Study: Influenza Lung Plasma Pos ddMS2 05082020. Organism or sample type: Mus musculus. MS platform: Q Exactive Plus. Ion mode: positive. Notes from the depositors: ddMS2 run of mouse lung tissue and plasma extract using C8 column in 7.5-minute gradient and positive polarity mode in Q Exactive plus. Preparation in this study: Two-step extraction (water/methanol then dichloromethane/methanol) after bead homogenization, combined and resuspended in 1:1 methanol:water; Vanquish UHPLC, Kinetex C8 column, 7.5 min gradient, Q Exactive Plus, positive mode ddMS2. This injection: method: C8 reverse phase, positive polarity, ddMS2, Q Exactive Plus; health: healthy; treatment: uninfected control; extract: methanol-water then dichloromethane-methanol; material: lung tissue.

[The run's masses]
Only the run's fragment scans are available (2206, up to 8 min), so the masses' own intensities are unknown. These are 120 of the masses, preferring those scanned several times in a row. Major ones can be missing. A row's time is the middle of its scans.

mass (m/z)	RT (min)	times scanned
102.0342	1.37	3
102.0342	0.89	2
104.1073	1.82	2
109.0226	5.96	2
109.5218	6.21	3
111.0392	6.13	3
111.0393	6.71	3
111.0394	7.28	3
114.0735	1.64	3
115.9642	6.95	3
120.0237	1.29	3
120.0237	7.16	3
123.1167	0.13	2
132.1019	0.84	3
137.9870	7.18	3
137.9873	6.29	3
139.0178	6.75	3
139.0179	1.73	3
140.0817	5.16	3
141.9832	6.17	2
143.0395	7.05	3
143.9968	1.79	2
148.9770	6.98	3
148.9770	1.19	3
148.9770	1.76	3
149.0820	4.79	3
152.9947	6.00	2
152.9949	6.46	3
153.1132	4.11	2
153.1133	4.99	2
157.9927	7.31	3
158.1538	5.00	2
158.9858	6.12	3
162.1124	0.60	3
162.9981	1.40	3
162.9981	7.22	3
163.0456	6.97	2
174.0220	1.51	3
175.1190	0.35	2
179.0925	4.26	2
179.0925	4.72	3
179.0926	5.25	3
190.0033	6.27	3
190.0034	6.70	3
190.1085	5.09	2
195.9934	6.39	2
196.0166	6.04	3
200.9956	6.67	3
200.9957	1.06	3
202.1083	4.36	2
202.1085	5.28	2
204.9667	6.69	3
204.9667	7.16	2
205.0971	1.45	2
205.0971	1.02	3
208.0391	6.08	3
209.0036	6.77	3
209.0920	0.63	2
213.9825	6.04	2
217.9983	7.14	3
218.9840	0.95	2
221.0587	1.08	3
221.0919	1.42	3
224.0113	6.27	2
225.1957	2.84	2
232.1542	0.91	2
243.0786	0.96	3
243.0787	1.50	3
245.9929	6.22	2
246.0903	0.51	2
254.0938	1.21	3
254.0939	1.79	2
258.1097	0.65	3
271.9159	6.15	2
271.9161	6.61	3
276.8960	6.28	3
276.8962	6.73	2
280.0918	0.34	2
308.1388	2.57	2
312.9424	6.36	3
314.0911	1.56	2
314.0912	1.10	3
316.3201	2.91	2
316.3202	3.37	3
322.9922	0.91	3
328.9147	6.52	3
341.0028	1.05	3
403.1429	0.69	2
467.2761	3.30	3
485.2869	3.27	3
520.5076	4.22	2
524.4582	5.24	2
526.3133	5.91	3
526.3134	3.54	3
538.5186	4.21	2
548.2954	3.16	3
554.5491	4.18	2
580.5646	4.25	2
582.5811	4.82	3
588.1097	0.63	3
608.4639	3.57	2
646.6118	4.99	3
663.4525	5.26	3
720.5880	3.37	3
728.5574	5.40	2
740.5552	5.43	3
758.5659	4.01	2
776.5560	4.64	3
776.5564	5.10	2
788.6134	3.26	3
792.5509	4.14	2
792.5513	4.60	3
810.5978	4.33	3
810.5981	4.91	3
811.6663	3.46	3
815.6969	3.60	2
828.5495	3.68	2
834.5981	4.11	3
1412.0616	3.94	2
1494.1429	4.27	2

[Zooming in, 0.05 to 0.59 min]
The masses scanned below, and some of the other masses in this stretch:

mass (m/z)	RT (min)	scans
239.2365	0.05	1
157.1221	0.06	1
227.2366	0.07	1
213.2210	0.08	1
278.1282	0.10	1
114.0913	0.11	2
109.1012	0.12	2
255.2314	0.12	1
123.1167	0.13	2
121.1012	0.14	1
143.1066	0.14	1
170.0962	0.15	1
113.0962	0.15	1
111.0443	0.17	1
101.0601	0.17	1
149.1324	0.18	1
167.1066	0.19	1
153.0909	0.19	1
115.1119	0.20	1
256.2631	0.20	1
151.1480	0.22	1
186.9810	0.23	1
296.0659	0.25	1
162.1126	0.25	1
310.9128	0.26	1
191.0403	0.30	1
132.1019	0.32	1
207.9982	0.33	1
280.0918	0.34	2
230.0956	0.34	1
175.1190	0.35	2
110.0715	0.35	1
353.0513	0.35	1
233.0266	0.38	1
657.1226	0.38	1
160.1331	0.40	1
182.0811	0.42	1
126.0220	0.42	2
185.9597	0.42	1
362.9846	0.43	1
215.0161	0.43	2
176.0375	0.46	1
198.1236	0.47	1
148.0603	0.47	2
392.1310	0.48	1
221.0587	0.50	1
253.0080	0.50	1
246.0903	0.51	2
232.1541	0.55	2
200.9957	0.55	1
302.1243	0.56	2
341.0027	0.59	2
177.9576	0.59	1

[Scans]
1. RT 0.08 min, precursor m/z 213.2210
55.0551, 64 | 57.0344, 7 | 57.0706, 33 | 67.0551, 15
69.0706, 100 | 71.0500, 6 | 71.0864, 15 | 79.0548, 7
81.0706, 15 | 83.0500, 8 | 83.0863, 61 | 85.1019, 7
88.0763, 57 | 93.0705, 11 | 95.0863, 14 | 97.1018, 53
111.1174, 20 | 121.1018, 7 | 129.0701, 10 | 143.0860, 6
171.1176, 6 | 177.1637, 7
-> C14H29O+; most likely C14H28O as [M+H]+. No structure assigned. Confidence 0.95.
Peak formulas, by exact mass:
  55.0551 C4H7+ (C10H22O lost)
  57.0344 C3H5O+ (C11H24 lost)
  57.0706 C4H9+ (C10H20O lost)
  67.0551 C5H7+
  69.0706 C5H9+ (C9H20O lost)
  71.0500 C4H7O+ (C10H22 lost)
  71.0864 C5H11+ (C9H18O lost)
  81.0706 C6H9+
  83.0863 C6H11+ (C8H18O lost)
  85.1019 C6H13+ (C8H16O lost)
  95.0863 C7H11+
  97.1018 C7H13+ (C7H16O lost)
  111.1174 C8H15+ (C6H14O lost)

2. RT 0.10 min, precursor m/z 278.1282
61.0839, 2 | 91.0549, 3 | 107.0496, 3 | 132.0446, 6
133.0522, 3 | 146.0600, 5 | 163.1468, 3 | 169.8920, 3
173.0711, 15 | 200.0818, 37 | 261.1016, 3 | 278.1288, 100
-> Tentative: Coelenteramine (C17H15N3O, [M+H]+), Nc1ncc(-c2ccc(O)cc2)nc1Cc1ccccc1, or a close isomer.
Peak formulas, by exact mass:
  132.0446 C8H6NO+ (C9H10N2 lost)
  146.0600 C9H8NO+ (C8H8N2 lost)
  173.0711 C10H9N2O+ (C7H7N lost)
  200.0818 C11H10N3O+ (C6H6 lost)
  278.1288 C17H16N3O+ (precursor)

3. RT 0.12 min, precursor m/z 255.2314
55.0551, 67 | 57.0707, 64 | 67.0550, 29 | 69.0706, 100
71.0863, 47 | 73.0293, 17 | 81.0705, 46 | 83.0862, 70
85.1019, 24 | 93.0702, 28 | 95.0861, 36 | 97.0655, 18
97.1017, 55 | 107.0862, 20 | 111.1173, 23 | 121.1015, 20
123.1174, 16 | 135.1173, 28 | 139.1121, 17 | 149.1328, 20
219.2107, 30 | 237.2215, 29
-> Composition C16H31O2+; not identified further. Confidence 1.00.
Peak formulas, by exact mass:
  55.0551 C4H7+
  57.0707 C4H9+ (C12H22O2 lost)
  67.0550 C5H7+ (C11H24O2 lost)
  69.0706 C5H9+ (C11H22O2 lost)
  71.0863 C5H11+ (C11H20O2 lost)
  73.0293 C3H5O2+ (C13H26 lost)
  81.0705 C6H9+ (C10H22O2 lost)
  83.0862 C6H11+ (C10H20O2 lost)
  85.1019 C6H13+ (C10H18O2 lost)
  93.0702 C7H9+
  95.0861 C7H11+ (C9H20O2 lost)
  97.0655 C6H9O+ (C10H22O lost)
  97.1017 C7H13+ (C9H18O2 lost)
  107.0862 C8H11+
  111.1173 C8H15+ (C8H16O2 lost)
  121.1015 C9H13+
  123.1174 C9H15+ (C7H16O2 lost)
  135.1173 C10H15+
  139.1121 C9H15O+ (C7H16O lost)
  237.2215 C16H29O+ (H2O lost)

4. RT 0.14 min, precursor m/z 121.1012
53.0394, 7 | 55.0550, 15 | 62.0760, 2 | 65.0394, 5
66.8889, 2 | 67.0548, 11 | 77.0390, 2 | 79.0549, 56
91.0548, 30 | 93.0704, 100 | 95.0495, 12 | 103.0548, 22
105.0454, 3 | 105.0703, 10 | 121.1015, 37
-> Composition C9H13+; not identified further. Confidence 1.00.
Peak formulas, by exact mass:
  53.0394 C4H5+ (C5H8 lost)
  55.0550 C4H7+ (C5H6 lost)
  65.0394 C5H5+ (C4H8 lost)
  67.0548 C5H7+ (C4H6 lost)
  79.0549 C6H7+ (C3H6 lost)
  91.0548 C7H7+ (C2H6 lost)
  93.0704 C7H9+ (C2H4 lost)
  105.0703 C8H9+ (CH4 lost)
  121.1015 C9H13+ (precursor)

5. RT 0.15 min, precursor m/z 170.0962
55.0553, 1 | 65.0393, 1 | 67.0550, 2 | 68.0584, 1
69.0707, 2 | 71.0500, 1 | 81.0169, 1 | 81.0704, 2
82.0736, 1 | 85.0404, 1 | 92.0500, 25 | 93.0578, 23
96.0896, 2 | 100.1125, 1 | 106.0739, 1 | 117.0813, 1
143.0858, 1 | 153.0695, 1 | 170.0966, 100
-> Composition C12H12N+; not identified further. Confidence 1.00.
Peak formulas, by exact mass:
  55.0553 C4H7+ (C8H5N lost)
  65.0393 C5H5+ (C7H7N lost)
  67.0550 C5H7+ (C7H5N lost)
  81.0704 C6H9+ (C6H3N lost)
  92.0500 C6H6N+ (C6H6 lost)
  93.0578 C6H7N+•
  143.0858 C11H11+ (HCN lost)
  170.0966 C12H12N+ (precursor)

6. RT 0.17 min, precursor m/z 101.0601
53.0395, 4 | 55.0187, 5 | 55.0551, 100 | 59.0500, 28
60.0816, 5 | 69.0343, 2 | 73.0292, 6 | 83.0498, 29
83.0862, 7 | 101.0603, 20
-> C5H9O2+; most likely C5H8O2 as [M+H]+. No structure assigned. Confidence 0.98.
Possible structures for C5H8O2 [M+H]+ (probability):
  5-valerolactone, O=C1CCCCO1 (48%)
  pent-2-enoic acid, CCC=CC(=O)O (9%)
  4-ethyloxetan-2-one, CCC1CC(=O)O1 (5%)
  none of these (38%)
Peak formulas, by exact mass:
  55.0187 C3H3O+ (C2H6O lost)
  55.0551 C4H7+ (CH2O2 lost)
  59.0500 C3H7O+ (C2H2O lost)
  73.0292 C3H5O2+ (C2H4 lost)
  83.0498 C5H7O+ (H2O lost)
  101.0603 C5H9O2+ (precursor)

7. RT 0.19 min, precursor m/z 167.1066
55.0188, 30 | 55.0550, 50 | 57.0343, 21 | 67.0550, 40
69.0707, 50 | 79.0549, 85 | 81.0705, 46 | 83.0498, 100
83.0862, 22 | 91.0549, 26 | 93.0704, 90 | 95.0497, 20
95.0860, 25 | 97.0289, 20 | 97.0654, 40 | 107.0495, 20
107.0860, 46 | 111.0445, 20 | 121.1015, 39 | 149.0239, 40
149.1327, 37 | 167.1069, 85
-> C10H15O2+; most likely C10H14O2 as [M+H]+. No structure assigned. Confidence 0.91.
Possible structures for C10H14O2 [M+H]+ (probability):
  Nepetalactone, CC1=COC(=O)C2C(C)CCC12 (7%)
  3-propan-2-ylidene-5-prop-1-en-2-yloxolan-2-one, C=C(C)C1CC(=C(C)C)C(=O)O1 (7%)
  Mintlactone, CC1=C2CCC(C)CC2OC1=O (4%)
  2,4-dimethyl-3-(2-methylprop-1-enyl)-2H-furan-5-one, CC(C)=CC1=C(C)C(=O)OC1C (4%)
  none of these (78%)
Peak formulas, by exact mass:
  55.0188 C3H3O+ (C7H12O lost)
  55.0550 C4H7+ (C6H8O2 lost)
  57.0343 C3H5O+ (C7H10O lost)
  67.0550 C5H7+ (C5H8O2 lost)
  69.0707 C5H9+ (C5H6O2 lost)
  79.0549 C6H7+ (C4H8O2 lost)
  81.0705 C6H9+ (C4H6O2 lost)
  83.0498 C5H7O+ (C5H8O lost)
  83.0862 C6H11+ (C4H4O2 lost)
  91.0549 C7H7+ (C3H8O2 lost)
  93.0704 C7H9+ (C3H6O2 lost)
  95.0497 C6H7O+ (C4H8O lost)
  95.0860 C7H11+ (C3H4O2 lost)
  97.0289 C5H5O2+ (C5H10 lost)
  97.0654 C6H9O+ (C4H6O lost)
  107.0495 C7H7O+ (C3H8O lost)
  107.0860 C8H11+ (C2H4O2 lost)
  111.0445 C6H7O2+ (C4H8 lost)
  121.1015 C9H13+ (CH2O2 lost)
  167.1069 C10H15O2+ (precursor)

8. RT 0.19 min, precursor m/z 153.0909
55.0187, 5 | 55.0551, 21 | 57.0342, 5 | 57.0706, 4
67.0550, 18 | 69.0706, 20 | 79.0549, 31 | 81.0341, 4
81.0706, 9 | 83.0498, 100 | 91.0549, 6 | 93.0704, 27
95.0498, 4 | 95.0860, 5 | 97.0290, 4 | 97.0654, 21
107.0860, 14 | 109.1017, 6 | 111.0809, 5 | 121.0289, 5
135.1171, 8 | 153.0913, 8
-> Composition C9H13O2+; not identified further. Confidence 1.00.
Peak formulas, by exact mass:
  55.0187 C3H3O+ (C6H10O lost)
  55.0551 C4H7+ (C5H6O2 lost)
  57.0342 C3H5O+ (C6H8O lost)
  67.0550 C5H7+ (C4H6O2 lost)
  69.0706 C5H9+ (C4H4O2 lost)
  79.0549 C6H7+ (C3H6O2 lost)
  81.0341 C5H5O+ (C4H8O lost)
  81.0706 C6H9+ (C3H4O2 lost)
  83.0498 C5H7O+ (C4H6O lost)
  91.0549 C7H7+ (C2H6O2 lost)
  93.0704 C7H9+ (C2H4O2 lost)
  95.0498 C6H7O+ (C3H6O lost)
  95.0860 C7H11+ (C2H2O2 lost)
  97.0654 C6H9O+ (C3H4O lost)
  107.0860 C8H11+ (CH2O2 lost)
  109.1017 C8H13+ (CO2 lost)
  111.0809 C7H11O+ (C2H2O lost)
  153.0913 C9H13O2+ (precursor)

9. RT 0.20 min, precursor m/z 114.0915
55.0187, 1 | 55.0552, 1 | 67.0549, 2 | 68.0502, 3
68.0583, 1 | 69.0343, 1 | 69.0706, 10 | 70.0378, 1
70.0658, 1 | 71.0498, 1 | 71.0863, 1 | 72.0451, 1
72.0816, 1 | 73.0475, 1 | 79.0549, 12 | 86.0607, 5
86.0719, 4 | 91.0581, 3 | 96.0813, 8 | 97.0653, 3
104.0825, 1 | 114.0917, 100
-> Composition C6H12NO+; not identified further. Confidence 1.00.
Peak formulas, by exact mass:
  55.0187 C3H3O+ (C3H9N lost)
  55.0552 C4H7+ (C2H5NO lost)
  67.0549 C5H7+ (CH5NO lost)
  68.0502 C4H6N+ (C2H6O lost)
  69.0343 C4H5O+ (C2H7N lost)
  69.0706 C5H9+ (CH3NO lost)
  70.0658 C4H8N+ (C2H4O lost)
  71.0498 C4H7O+ (C2H5N lost)
  71.0863 C5H11+ (HNCO lost)
  72.0451 C3H6NO+ (C3H6 lost)
  72.0816 C4H10N+ (C2H2O lost)
  79.0549 C6H7+ (H2O + NH3 lost)
  86.0607 C4H8NO+ (C2H4 lost)
  96.0813 C6H10N+ (H2O lost)
  97.0653 C6H9O+ (NH3 lost)
  114.0917 C6H12NO+ (precursor)

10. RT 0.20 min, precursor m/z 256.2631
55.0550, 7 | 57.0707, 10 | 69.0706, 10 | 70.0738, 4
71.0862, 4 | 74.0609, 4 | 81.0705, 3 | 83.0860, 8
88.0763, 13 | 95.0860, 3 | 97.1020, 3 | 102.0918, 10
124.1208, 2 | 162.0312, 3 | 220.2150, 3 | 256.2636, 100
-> [M+H]+ of C16H33NO. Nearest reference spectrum Palmitamide, CCCCCCCCCCCCCCCC(N)=O; the fit is partial, so an isomer is as likely. The spectrum does not place double bonds or branches.
Peak formulas, by exact mass:
  55.0550 C4H7+
  57.0707 C4H9+ (C12H25NO lost)
  69.0706 C5H9+ (C11H25NO lost)
  71.0862 C5H11+ (C11H23NO lost)
  74.0609 C3H8NO+ (C13H26 lost)
  81.0705 C6H9+
  83.0860 C6H11+ (C10H23NO lost)
  88.0763 C4H10NO+ (C12H24 lost)
  95.0860 C7H11+
  97.1020 C7H13+ (C9H21NO lost)
  102.0918 C5H12NO+ (C11H22 lost)
  256.2636 C16H34NO+ (precursor)

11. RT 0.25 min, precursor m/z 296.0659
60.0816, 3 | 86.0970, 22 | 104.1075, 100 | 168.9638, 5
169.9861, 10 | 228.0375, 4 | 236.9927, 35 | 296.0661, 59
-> Glycero-3-phosphocholine, C[N+](C)(C)CCOP(=O)([O-])OCC(O)CO; C8H20NO6P, [M+K]+. No standard was run. Confidence 0.94.
Possible structures for C8H20NO6P [M+K]+ (probability):
  Glycero-3-phosphocholine, C[N+](C)(C)CCOP(=O)([O-])OCC(O)CO (94%)
  none of these (6%)
Peak formulas, by exact mass:
  86.0970 C5H12N+
  104.1075 C5H14NO+ choline
  236.9927 C5H11KO6P+ (piece *CCOP(=O)([O-])OCC(O)CO)
  296.0661 C8H20KNO6P+ (precursor)

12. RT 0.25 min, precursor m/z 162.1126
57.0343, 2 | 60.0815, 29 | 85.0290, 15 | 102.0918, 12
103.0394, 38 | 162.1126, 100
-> Composition C7H16NO3+; not identified further. Confidence 1.00.
Peak formulas, by exact mass:
  57.0343 C3H5O+ (C4H11NO2 lost)
  60.0815 C3H10N+ (C4H6O3 lost)
  85.0290 C4H5O2+
  102.0918 C5H12NO+ (C2H4O2 lost)
  103.0394 C4H7O3+ (C3H9N lost)
  162.1126 C7H16NO3+ (precursor)

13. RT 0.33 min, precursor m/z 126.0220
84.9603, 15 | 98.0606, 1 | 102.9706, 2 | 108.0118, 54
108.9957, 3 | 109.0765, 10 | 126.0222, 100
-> Taurine, NCCS(=O)(=O)O; C2H7NO3S, [M+H]+. No standard was run. Confidence 0.97. Likely class: Organic sulfonic acids and derivatives.
Possible structures for C2H7NO3S [M+H]+ (probability):
  Taurine, NCCS(=O)(=O)O (97%)
  none of these (3%)
Peak formulas, by exact mass:
  108.0118 C2H6NO2S+ (H2O lost)
  108.9957 C2H5O3S+ (NH3 lost)
  126.0222 C2H8NO3S+ (precursor)

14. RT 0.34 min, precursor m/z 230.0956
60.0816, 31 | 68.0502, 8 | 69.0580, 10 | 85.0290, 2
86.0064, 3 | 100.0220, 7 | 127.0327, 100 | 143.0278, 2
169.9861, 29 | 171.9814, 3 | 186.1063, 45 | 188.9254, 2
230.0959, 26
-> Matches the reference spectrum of Ergothioneine. Formula C9H15N3O2S, ion [M+H]+, structure [N+](C)(C)(C)C(Cc1c[nH]c(=S)[nH]1)C(=O)[O-].
Peak formulas, by exact mass:
  60.0816 C3H10N+ protonated trimethylamine
  68.0502 C4H6N+ (C5H10N2O2S lost)
  86.0064 C3H4NS+ (C6H12N2O2 lost)
  100.0220 C4H6NS+ (C5H10N2O2 lost)
  127.0327 C5H7N2S+ (C4H9NO2 lost)
  143.0278 C5H7N2OS+ (C4H9NO lost)
  186.1063 C8H16N3S+ (CO2 lost)
  230.0959 C9H16N3O2S+ (precursor)

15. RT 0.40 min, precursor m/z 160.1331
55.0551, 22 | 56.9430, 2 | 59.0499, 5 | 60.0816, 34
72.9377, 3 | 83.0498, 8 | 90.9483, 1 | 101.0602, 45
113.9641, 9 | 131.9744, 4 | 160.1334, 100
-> Composition C8H18NO2+; not identified further. Confidence 1.00.
Peak formulas, by exact mass:
  55.0551 C4H7+ (C4H11NO2 lost)
  59.0499 C3H7O+ (C5H11NO lost)
  60.0816 C3H10N+ (C5H8O2 lost)
  83.0498 C5H7O+
  101.0602 C5H9O2+ (C3H9N lost)
  160.1334 C8H18NO2+ (precursor)

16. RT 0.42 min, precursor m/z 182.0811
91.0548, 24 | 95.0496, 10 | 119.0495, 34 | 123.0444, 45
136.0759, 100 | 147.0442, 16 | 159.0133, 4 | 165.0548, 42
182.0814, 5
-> Composition C9H12NO3+; not identified further. Confidence 1.00.
Peak formulas, by exact mass:
  91.0548 C7H7+ (C2H5NO3 lost)
  95.0496 C6H7O+ (C3H5NO2 lost)
  119.0495 C8H7O+ (CH5NO2 lost)
  123.0444 C7H7O2+ (C2H5NO lost)
  136.0759 C8H10NO+ (CH2O2 lost)
  147.0442 C9H7O2+ (H2O + NH3 lost)
  165.0548 C9H9O3+ (NH3 lost)
  182.0814 C9H12NO3+ (precursor)

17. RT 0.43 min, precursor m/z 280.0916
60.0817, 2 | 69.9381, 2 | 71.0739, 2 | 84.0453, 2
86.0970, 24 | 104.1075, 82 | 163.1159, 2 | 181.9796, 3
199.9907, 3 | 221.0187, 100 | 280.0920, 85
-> Neutral formula C8H20NO6P ([M+Na]+); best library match Glycero-3-phosphocholine, SMILES C[N+](C)(C)CCOP(=O)([O-])OCC(O)CO.
Peak formulas, by exact mass:
  60.0817 C3H10N+ protonated trimethylamine
  86.0970 C5H12N+ (C3H8NaO6P lost)
  104.1075 C5H14NO+ choline
  221.0187 C5H11NaO6P+ (piece *CCOP(=O)([O-])OCC(O)CO)
  280.0920 C8H20NNaO6P+ (precursor)

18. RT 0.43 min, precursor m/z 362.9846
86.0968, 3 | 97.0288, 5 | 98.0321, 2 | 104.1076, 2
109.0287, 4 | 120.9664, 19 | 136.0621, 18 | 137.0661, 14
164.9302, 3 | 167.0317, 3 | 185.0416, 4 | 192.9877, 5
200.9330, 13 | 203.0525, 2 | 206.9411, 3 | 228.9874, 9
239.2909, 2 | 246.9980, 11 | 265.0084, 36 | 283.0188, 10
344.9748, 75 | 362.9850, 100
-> C6H14NaO12P2+; most likely C6H14O12P2 as [M+Na]+. No structure assigned. Confidence 0.93. Likely class: Organooxygen compounds. Another ion of the same compound would help confirm this.
Peak formulas, by exact mass:
  97.0288 C5H5O2+
  109.0287 C6H5O2+
  192.9877 C3H7NaO6P+ (C3H7O6P lost)
  200.9330 H4NaO7P2+ (C6H10O5 lost)
  228.9874 CH11O9P2+ (C5H3NaO3 lost)
  265.0084 C6H11NaO8P+ (H3PO4 lost)
  344.9748 C6H12NaO11P2+ (H2O lost)
  362.9850 C6H14NaO12P2+ (precursor)

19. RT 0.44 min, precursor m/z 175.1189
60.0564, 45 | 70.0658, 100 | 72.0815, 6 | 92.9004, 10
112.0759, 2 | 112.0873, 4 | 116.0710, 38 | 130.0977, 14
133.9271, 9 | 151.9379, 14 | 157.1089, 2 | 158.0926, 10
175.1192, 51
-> Level 2: Arginine | C6H14N4O2 | [M+H]+ | C(N)(CCCNC(=N)N)C(=O)O Stereochemistry is not determined.
Peak formulas, by exact mass:
  70.0658 C4H8N+ (C2H7N3O2 lost)
  72.0815 C4H10N+ (C2H5N3O2 lost)
  112.0873 C5H10N3+ (CH5NO2 lost)
  116.0710 C5H10NO2+ (piece *CCCC(N)C(=O)O)
  130.0977 C5H12N3O+ (CH3NO lost)
  158.0926 C6H12N3O2+ (NH3 lost)
  175.1192 C6H15N4O2+ (precursor)

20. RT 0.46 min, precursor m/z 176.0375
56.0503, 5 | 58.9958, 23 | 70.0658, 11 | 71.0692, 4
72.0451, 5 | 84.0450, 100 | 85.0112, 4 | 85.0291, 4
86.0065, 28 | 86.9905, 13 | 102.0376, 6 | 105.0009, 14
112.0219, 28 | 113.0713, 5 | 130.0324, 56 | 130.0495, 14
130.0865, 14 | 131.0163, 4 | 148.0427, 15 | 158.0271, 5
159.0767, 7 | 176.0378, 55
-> Composition C6H10NO3S+; not identified further. Confidence 0.99. Likely class: Carboxylic acids and derivatives.
Peak formulas, by exact mass:
  56.0503 C3H6N+ (C3H4O3S lost)
  58.9958 C2H3S+ (C4H7NO3 lost)
  70.0658 C4H8N+ (C2H2O3S lost)
  72.0451 C3H6NO+ (C3H4O2S lost)
  84.0450 C4H6NO+ (C2H4O2S lost)
  85.0112 C4H5S+ (C2H5NO3 lost)
  86.0065 C3H4NS+ (C3H6O3 lost)
  86.9905 C3H3OS+ (C3H7NO2 lost)
  102.0376 C4H8NS+ (C2H2O3 lost)
  105.0009 C3H5O2S+ (C3H5NO lost)
  112.0219 C5H6NS+ (CH2O2 + H2O lost)
  130.0324 C5H8NOS+ (CH2O2 lost)
  130.0495 C5H8NO3+ (CH2S lost)
  131.0163 C5H7O2S+ (CH3NO lost)
  148.0427 C5H10NO2S+ (CO lost)
  158.0271 C6H8NO2S+ (H2O lost)
  176.0378 C6H10NO3S+ (precursor)

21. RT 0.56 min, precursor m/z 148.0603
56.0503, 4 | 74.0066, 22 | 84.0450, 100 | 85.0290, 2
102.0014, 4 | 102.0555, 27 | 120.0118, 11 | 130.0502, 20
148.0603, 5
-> C5H9NO4, seen as [M+H]+. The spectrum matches glutamic acid, NC(CCC(=O)O)C(=O)O (MSI level 2).
Peak formulas, by exact mass:
  56.0503 C3H6N+ (C2H4O4 lost)
  84.0450 C4H6NO+ (CH2O2 + H2O lost)
  85.0290 C4H5O2+ (CH5NO2 lost)
  102.0555 C4H8NO2+ (CH2O2 lost)
  130.0502 C5H8NO3+ (H2O lost)
  148.0603 C5H10NO4+ (precursor)

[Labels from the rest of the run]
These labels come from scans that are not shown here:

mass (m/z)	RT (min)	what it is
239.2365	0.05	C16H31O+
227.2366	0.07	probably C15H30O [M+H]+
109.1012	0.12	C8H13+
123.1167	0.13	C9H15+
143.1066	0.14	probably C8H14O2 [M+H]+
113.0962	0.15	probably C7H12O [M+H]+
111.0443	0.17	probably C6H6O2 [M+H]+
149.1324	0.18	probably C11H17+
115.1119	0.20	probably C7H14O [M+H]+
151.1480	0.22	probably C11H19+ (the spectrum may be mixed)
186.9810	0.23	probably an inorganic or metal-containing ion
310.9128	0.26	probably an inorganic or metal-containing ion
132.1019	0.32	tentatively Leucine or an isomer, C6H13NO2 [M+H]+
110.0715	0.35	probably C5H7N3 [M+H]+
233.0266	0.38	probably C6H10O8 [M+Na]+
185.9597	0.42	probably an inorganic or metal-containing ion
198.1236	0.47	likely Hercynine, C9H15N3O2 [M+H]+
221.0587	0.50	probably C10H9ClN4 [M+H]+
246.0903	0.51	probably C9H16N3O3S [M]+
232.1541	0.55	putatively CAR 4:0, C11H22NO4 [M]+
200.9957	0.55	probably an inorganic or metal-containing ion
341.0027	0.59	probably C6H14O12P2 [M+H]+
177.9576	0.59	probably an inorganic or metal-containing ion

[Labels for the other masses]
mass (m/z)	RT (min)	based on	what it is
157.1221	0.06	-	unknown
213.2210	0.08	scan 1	probably C14H28O [M+H]+
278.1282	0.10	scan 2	tentatively Coelenteramine or an isomer, C17H15N3O [M+H]+
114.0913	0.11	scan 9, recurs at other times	C6H12NO+ (perhaps background, or a peak's tail)
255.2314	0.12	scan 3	C16H31O2+
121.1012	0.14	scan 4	C9H13+
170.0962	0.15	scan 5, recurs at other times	C12H12N+ (perhaps background, or a peak's tail)
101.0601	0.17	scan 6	probably C5H8O2 [M+H]+
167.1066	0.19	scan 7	probably C10H14O2 [M+H]+
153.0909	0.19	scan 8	C9H13O2+
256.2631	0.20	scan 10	tentatively Palmitamide or an isomer, C16H33NO [M+H]+, usually a lab contaminant
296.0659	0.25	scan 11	Glycero-3-phosphocholine, C8H20NO6P [M+K]+
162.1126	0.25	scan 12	C7H16NO3+
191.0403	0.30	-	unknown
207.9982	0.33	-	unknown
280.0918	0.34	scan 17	putatively Glycero-3-phosphocholine, C8H20NO6P [M+Na]+
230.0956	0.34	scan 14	putatively Ergothioneine, C9H15N3O2S [M+H]+
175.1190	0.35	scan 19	putatively Arginine, C6H14N4O2 [M+H]+
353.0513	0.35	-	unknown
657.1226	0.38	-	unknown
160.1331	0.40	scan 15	C8H18NO2+
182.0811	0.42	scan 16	C9H12NO3+
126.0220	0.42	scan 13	Taurine, C2H7NO3S [M+H]+
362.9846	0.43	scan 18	probably C6H14O12P2 [M+Na]+
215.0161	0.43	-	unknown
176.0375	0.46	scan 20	C6H10NO3S+
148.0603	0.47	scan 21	putatively glutamic acid, C5H9NO4 [M+H]+
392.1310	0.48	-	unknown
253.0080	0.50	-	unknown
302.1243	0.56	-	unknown